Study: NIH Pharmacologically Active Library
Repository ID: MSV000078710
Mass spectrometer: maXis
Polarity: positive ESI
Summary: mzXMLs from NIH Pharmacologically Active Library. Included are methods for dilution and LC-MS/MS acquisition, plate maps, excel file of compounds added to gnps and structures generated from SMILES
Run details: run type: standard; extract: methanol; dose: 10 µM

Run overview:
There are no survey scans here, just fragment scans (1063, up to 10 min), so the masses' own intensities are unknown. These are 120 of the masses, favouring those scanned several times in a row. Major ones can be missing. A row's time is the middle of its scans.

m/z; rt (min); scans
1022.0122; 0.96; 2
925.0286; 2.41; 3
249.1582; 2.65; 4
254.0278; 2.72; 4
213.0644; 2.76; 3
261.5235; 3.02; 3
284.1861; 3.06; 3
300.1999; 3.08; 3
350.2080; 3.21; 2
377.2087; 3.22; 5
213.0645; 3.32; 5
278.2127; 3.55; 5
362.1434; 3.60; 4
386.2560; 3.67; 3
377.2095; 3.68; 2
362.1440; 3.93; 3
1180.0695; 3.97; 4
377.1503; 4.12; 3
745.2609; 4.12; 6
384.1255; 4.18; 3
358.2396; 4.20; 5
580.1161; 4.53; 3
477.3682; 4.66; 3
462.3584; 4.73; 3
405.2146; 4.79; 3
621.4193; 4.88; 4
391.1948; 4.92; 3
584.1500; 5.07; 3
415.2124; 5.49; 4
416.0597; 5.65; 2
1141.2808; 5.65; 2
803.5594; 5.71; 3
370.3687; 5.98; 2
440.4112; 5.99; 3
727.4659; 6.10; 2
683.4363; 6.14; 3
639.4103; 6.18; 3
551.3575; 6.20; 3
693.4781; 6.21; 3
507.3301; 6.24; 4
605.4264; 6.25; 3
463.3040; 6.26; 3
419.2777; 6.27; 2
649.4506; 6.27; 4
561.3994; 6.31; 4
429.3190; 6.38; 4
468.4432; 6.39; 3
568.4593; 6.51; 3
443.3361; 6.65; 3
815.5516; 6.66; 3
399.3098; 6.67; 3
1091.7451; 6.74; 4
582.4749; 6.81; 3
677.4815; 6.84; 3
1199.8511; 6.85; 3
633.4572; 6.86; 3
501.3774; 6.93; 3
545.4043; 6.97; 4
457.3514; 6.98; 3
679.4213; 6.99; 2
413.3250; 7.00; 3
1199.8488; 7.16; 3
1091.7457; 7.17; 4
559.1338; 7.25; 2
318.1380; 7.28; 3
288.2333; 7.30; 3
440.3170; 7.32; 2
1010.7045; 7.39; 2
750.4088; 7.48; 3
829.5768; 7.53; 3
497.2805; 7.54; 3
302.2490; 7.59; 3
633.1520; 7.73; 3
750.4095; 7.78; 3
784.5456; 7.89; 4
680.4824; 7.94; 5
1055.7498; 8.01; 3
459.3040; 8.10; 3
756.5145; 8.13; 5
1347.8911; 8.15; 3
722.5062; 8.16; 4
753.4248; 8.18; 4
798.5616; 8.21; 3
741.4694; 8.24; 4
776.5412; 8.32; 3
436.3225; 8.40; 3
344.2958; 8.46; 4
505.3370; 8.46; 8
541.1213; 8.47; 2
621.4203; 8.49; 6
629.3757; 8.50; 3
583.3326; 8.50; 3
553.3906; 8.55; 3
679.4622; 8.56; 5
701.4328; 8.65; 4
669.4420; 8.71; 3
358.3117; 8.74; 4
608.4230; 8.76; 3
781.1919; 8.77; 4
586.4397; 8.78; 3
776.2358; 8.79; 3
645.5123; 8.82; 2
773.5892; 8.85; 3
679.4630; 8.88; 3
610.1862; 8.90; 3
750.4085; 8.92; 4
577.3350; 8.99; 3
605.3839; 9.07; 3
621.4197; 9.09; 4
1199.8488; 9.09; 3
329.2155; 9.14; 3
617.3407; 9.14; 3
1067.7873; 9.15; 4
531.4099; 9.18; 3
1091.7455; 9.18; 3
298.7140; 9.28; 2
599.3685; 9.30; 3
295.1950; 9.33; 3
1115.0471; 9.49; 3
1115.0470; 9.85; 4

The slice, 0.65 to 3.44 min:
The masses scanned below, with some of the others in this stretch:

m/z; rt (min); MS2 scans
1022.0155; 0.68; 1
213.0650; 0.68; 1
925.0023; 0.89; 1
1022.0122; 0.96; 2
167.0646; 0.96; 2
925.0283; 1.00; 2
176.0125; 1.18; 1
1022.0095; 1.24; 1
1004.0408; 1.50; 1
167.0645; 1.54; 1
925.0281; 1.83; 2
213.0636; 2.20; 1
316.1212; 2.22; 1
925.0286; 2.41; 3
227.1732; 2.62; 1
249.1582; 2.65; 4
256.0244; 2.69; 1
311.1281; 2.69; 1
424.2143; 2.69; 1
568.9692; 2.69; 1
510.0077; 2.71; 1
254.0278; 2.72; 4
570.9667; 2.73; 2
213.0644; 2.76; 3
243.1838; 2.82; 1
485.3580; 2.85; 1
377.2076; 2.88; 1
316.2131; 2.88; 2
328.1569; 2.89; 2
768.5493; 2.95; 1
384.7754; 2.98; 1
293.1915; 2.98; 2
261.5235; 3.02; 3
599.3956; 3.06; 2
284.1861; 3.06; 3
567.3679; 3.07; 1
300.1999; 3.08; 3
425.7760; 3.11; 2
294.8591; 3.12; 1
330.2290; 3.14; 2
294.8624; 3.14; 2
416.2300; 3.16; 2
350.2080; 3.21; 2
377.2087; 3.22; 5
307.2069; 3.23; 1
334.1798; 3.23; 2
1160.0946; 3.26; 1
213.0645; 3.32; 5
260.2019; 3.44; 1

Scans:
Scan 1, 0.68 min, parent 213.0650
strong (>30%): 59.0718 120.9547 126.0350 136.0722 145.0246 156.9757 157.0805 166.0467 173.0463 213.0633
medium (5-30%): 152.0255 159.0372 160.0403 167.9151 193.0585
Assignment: Likely 1-[2-(trifluoromethyl)phenyl]imidazole, FC(F)(F)c1ccccc1-n1ccnc1 (C10H7F3N2, [M+H]+). Much of the strong signal is not assigned to this ion.

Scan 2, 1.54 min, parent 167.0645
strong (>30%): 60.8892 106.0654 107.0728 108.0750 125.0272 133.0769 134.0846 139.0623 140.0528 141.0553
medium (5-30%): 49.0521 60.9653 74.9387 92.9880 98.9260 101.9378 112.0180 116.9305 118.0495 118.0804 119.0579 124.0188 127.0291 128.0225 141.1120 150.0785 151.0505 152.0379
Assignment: Tentatively Ethionamide, CCc1cc(C(N)=S)ccn1 (C8H10N2S, [M+H]+). Much of the strong signal is not assigned to this ion.

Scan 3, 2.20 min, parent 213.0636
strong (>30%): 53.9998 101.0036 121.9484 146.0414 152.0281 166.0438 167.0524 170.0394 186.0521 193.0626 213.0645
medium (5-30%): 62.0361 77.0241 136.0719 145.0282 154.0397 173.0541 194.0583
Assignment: Best ion formula, uncertain: C10H8F3N2+. Much of the strong signal is not assigned to this ion.

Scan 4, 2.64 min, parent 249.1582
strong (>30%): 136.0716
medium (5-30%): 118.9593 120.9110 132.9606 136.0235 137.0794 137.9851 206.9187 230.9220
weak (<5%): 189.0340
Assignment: The ion is C12H22N2NaO2+. This scan alone may not settle the call. Estimated probability 0.96.
Peaks: m/z 136.0716 C6H11NNaO+

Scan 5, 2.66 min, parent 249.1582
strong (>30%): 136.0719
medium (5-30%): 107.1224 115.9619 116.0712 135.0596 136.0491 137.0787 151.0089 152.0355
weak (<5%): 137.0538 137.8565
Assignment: The ion is C12H22N2NaO2+. This scan alone may not settle the call. Estimated probability 0.95.
Peaks: m/z 136.0719 C6H11NNaO+ | m/z 116.0712 C5H10NO2+

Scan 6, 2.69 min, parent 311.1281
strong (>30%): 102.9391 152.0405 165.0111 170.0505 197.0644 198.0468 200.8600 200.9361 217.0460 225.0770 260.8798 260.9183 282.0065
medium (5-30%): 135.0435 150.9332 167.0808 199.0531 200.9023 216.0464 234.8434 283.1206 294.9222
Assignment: Best ion formula, uncertain: C19H19O4+. Another ion of the same compound would help confirm this. Much of the strong signal is not assigned to this ion.

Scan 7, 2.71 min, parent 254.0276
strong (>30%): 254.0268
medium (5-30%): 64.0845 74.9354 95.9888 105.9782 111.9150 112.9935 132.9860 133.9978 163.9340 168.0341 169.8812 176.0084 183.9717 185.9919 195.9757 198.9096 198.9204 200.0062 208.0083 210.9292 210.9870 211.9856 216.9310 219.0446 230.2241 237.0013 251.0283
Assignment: Best ion formula, uncertain: C9H9ClN5S+.

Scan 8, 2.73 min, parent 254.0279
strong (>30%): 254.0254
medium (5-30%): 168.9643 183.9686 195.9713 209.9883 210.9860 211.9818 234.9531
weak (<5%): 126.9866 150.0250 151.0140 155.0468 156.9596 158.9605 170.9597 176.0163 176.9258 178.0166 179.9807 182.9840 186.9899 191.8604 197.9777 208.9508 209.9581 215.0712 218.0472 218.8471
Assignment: Tentatively tizanidine, Clc1ccc2nsnc2c1NC1=NCCN1 (C9H8ClN5S, [M+H]+).

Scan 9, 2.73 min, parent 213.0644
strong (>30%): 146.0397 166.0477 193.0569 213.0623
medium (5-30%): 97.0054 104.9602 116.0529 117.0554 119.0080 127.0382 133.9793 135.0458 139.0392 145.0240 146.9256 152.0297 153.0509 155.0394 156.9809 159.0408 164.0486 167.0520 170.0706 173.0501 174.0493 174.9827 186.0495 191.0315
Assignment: Likely 1-[2-(trifluoromethyl)phenyl]imidazole, FC(F)(F)c1ccccc1-n1ccnc1 (C10H7F3N2, [M+H]+). Estimated probability 0.83. Likely class: Azoles.
Peaks: m/z 213.0623 precursor | m/z 193.0569 C10H7F2N2+ | m/z 166.0477 C9H6F2N+ | m/z 159.0408 C8H6F3+ | m/z 155.0394 C7H5F2N2+ | m/z 153.0509 C9H7F2+ | m/z 152.0297 C8H4F2N+ | m/z 146.0397 C9H5FN+ | m/z 145.0240 C7H4F3+ | m/z 119.0080 C5H2F3+
Chance of each structure for C10H7F3N2 [M+H]+: 83% 1-[2-(trifluoromethyl)phenyl]imidazole, FC(F)(F)c1ccccc1-n1ccnc1 | 17% not listed

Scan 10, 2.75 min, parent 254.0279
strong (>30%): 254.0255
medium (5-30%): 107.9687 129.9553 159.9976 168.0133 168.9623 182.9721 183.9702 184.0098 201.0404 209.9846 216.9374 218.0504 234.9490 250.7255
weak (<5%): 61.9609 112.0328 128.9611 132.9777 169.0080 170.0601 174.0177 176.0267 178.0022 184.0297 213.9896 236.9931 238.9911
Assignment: Best ion formula, uncertain: C9H9ClN5S+.

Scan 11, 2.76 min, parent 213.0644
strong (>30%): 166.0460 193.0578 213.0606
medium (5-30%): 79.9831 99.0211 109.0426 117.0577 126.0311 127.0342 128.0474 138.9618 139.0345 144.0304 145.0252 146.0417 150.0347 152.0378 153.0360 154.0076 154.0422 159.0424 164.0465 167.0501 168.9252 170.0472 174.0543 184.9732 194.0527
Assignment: Likely 1-[2-(trifluoromethyl)phenyl]imidazole, FC(F)(F)c1ccccc1-n1ccnc1 (C10H7F3N2, [M+H]+). Estimated probability 0.83.
Peaks: m/z 213.0606 precursor | m/z 193.0578 C10H7F2N2+ | m/z 166.0460 C9H6F2N+ | m/z 159.0424 C8H6F3+ | m/z 145.0252 C7H4F3+ | m/z 139.0345 C8H5F2+ | m/z 128.0474 C9H6N+ | m/z 127.0342 C7H5F2+ | m/z 109.0426 C7H6F+
Chance of each structure for C10H7F3N2 [M+H]+: 83% 1-[2-(trifluoromethyl)phenyl]imidazole, FC(F)(F)c1ccccc1-n1ccnc1 | 17% not listed

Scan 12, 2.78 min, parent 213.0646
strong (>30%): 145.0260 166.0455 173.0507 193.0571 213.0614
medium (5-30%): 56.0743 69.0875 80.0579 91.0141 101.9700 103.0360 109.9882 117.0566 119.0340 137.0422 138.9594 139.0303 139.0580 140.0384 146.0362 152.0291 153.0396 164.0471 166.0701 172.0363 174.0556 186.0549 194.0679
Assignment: Likely 1-[2-(trifluoromethyl)phenyl]imidazole, FC(F)(F)c1ccccc1-n1ccnc1 (C10H7F3N2, [M+H]+). Estimated probability 0.83.
Peaks: m/z 213.0614 precursor | m/z 193.0571 C10H7F2N2+ | m/z 172.0363 C8H5F3N+ | m/z 166.0455 C9H6F2N+ | m/z 152.0291 C8H4F2N+ | m/z 145.0260 C7H4F3+ | m/z 103.0360 C5H5F2+
Chance of each structure for C10H7F3N2 [M+H]+: 83% 1-[2-(trifluoromethyl)phenyl]imidazole, FC(F)(F)c1ccccc1-n1ccnc1 | 17% not listed

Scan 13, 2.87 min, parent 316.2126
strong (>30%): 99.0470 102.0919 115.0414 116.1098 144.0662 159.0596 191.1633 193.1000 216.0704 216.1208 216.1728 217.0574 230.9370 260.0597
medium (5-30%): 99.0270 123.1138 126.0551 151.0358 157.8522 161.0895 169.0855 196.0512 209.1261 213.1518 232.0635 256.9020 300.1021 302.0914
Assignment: Best ion formula, uncertain: C16H30NO5+. Much of the strong signal is not assigned to this ion.

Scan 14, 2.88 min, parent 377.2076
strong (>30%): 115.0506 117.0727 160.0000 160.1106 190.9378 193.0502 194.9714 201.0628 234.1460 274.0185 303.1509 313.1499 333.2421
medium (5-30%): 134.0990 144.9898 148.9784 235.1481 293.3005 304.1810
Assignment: Enalapril, CCOC(=O)C(CCc1ccccc1)NC(C)C(=O)N1CCCC1C(=O)O or a close isomer (C20H28N2O5, [M+H]+). Much of the strong signal is not assigned to this ion.

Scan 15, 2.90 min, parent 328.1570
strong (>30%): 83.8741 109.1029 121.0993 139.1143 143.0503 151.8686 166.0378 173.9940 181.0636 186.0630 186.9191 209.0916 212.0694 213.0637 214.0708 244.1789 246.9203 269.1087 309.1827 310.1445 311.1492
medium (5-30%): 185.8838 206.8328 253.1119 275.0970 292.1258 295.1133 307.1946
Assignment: Best ion formula, uncertain: C19H22NO4+. Much of the strong signal is not assigned to this ion.

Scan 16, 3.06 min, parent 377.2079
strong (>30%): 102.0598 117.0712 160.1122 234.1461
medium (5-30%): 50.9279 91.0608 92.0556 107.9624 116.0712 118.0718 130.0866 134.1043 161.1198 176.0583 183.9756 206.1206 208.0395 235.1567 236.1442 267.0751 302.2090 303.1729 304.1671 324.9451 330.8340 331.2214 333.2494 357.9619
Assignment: Tentatively Enalapril, CCOC(=O)C(CCc1ccccc1)NC(C)C(=O)N1CCCC1C(=O)O or a related isomer (C20H28N2O5, [M+H]+). Estimated probability 0.57. Likely class: Carboxylic acids and derivatives.
Peaks: m/z 303.1729 C17H23N2O3+ | m/z 302.2090 C19H28NO2+ | m/z 236.1442 C17H18N+ | m/z 160.1122 C11H14N+ | m/z 130.0866 C6H12NO2+ | m/z 117.0712 C9H9+ | m/z 116.0712 C5H10NO2+

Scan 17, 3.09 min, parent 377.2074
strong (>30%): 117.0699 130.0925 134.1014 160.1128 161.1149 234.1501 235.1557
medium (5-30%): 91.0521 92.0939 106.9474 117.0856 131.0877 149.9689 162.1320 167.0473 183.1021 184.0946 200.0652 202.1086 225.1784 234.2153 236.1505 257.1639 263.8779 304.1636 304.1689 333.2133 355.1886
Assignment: Tentatively Enalapril, CCOC(=O)C(CCc1ccccc1)NC(C)C(=O)N1CCCC1C(=O)O or a related isomer (C20H28N2O5, [M+H]+). Estimated probability 0.61. Likely class: Carboxylic acids and derivatives.
Peaks: m/z 333.2133 C19H29N2O3+ | m/z 257.1639 C16H21N2O+ | m/z 236.1505 C10H22NO5+ | m/z 234.1501 C14H20NO2+ | m/z 202.1086 C9H16NO4+ | m/z 184.0946 C9H14NO3+ | m/z 183.1021 C10H15O3+ | m/z 167.0473 C12H7O+ | m/z 161.1149 C8H17O3+ | m/z 160.1128 C11H14N+ | m/z 117.0699 C9H9+ | m/z 91.0521 C7H7+

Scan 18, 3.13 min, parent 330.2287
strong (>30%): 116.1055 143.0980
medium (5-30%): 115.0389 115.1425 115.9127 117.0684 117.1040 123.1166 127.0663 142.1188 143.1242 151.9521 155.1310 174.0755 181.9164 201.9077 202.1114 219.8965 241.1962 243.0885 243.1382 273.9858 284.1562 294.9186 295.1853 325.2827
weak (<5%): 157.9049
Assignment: The ion is C17H32NO5+. This scan alone may not settle the call. Much of the strong signal is not assigned to this ion.

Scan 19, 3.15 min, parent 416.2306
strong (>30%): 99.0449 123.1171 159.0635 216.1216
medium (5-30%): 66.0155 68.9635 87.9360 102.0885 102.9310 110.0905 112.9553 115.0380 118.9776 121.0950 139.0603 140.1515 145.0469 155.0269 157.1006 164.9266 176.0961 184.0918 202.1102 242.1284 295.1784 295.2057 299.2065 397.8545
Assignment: Likely formula C20H33NO8 ([M+H]+, ion C20H34NO8+). This scan alone may not settle the call. Estimated probability 0.89.
Peaks: m/z 216.1216 C10H18NO4+ | m/z 159.0635 C7H11O4+ | m/z 157.1006 C12H13+ | m/z 139.0603 C4H11O5+ | m/z 123.1171 C9H15+ | m/z 115.0380 C5H7O3+ | m/z 99.0449 C5H7O2+
Chance of each structure for C20H33NO8 [M+H]+: 14% COC(=O)CCC(=O)OCCN1C(C)(C)CC(OC(=O)CCC(=O)O)CC1(C)C (in silico) | 86% not listed

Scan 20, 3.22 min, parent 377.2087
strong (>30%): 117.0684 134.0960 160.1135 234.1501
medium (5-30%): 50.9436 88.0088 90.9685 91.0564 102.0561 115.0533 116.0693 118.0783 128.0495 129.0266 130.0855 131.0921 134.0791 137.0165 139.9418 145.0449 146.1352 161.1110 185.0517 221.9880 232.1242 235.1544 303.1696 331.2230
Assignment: Tentatively Enalapril, CCOC(=O)C(CCc1ccccc1)NC(C)C(=O)N1CCCC1C(=O)O or a related isomer (C20H28N2O5, [M+H]+). Estimated probability 0.61. Likely class: Carboxylic acids and derivatives.
Peaks: m/z 303.1696 C17H23N2O3+ | m/z 234.1501 C14H20NO2+ | m/z 160.1135 C11H14N+ | m/z 134.0960 C9H12N+ | m/z 134.0791 C5H12NO3+ | m/z 130.0855 C6H12NO2+ | m/z 128.0495 C9H6N+ | m/z 117.0684 C9H9+ | m/z 116.0693 C5H10NO2+ | m/z 115.0533 C9H7+ | m/z 102.0561 C4H8NO2+

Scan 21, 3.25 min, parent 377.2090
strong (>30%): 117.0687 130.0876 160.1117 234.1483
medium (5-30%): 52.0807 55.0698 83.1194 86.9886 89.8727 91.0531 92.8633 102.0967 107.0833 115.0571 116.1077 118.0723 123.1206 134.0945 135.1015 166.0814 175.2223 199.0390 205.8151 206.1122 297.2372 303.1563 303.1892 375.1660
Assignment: Tentatively Enalapril, CCOC(=O)C(CCc1ccccc1)NC(C)C(=O)N1CCCC1C(=O)O or a related isomer (C20H28N2O5, [M+H]+). Estimated probability 0.57. Likely class: Carboxylic acids and derivatives.
Peaks: m/z 303.1563 C18H23O4+ | m/z 234.1483 C14H20NO2+ | m/z 199.0390 C12H7O3+ | m/z 160.1117 C11H14N+ | m/z 135.1015 C6H15O3+ | m/z 134.0945 C9H12N+ | m/z 130.0876 C6H12NO2+ | m/z 117.0687 C9H9+ | m/z 116.1077 C6H14NO+ | m/z 107.0833 C8H11+ | m/z 91.0531 C7H7+

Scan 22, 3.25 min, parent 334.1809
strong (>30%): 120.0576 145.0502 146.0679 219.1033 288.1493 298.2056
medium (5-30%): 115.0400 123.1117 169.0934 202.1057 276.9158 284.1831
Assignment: [M+Na]+ of C20H25NO2; probably Adiphenine, CCN(CC)CCOC(=O)C(c1ccccc1)c1ccccc1 or a near isomer. Another ion of the same compound would help confirm this. Estimated probability 0.70.

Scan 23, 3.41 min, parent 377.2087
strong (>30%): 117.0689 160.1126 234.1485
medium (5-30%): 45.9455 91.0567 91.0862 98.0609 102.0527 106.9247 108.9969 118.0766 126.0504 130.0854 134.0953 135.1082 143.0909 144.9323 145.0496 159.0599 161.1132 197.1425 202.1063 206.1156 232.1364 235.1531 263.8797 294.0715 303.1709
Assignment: Enalapril, CCOC(=O)C(CCc1ccccc1)NC(C)C(=O)N1CCCC1C(=O)O or a close isomer (C20H28N2O5, [M+H]+). Estimated probability 0.95. Likely class: Carboxylic acids and derivatives.
Peaks: m/z 303.1709 C17H23N2O3+ | m/z 234.1485 C14H20NO2+ | m/z 206.1156 C12H16NO2+ | m/z 202.1063 C9H16NO4+ | m/z 160.1126 C11H14N+ | m/z 145.0496 C6H9O4+ | m/z 134.0953 C9H12N+ | m/z 130.0854 C6H12NO2+ | m/z 117.0689 C9H9+ | m/z 102.0527 C4H8NO2+ | m/z 98.0609 C5H8NO+ | m/z 91.0862 C3H11N2O+

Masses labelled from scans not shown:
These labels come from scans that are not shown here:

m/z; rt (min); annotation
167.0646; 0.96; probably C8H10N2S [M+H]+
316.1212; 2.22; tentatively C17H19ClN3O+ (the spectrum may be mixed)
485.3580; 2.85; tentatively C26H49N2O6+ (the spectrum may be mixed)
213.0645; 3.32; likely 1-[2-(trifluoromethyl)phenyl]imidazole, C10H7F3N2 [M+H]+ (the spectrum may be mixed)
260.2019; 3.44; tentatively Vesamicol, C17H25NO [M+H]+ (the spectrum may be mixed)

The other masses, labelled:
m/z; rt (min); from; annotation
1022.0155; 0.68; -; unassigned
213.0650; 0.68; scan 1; likely 1-[2-(trifluoromethyl)phenyl]imidazole, C10H7F3N2 [M+H]+ (the spectrum may be mixed)
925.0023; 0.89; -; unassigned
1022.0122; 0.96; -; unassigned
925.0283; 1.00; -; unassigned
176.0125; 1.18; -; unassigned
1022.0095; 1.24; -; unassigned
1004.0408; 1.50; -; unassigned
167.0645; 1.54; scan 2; tentatively Ethionamide, C8H10N2S [M+H]+ (the spectrum may be mixed)
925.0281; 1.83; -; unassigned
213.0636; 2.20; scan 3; tentatively C10H8F3N2+ (the spectrum may be mixed)
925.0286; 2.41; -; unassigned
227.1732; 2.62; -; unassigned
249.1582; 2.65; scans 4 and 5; probably C12H22N2NaO2+
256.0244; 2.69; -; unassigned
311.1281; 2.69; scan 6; tentatively C19H19O4+ (the spectrum may be mixed)
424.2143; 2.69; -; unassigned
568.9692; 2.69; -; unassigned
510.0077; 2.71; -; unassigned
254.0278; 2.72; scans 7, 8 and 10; tentatively tizanidine, C9H8ClN5S [M+H]+
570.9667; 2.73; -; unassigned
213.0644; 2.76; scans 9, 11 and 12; likely 1-[2-(trifluoromethyl)phenyl]imidazole, C10H7F3N2 [M+H]+
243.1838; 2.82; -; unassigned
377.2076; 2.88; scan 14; likely Enalapril or an isomer, C20H28N2O5 [M+H]+ (the spectrum may be mixed)
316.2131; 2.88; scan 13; tentatively C16H30NO5+ (the spectrum may be mixed)
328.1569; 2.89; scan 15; tentatively C19H22NO4+ (the spectrum may be mixed)
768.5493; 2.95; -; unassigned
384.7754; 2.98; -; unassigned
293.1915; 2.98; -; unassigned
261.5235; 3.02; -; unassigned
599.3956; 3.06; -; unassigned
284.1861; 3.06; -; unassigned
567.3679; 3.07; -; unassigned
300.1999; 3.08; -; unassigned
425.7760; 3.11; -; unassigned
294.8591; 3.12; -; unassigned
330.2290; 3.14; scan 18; probably C17H32NO5+ (the spectrum may be mixed)
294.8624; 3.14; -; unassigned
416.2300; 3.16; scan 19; probably C20H33NO8 [M+H]+
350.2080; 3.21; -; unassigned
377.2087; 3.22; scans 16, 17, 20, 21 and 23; Enalapril or an isomer, C20H28N2O5 [M+H]+
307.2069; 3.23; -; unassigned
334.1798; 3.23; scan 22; likely Adiphenine or an isomer, C20H25NO2 [M+Na]+
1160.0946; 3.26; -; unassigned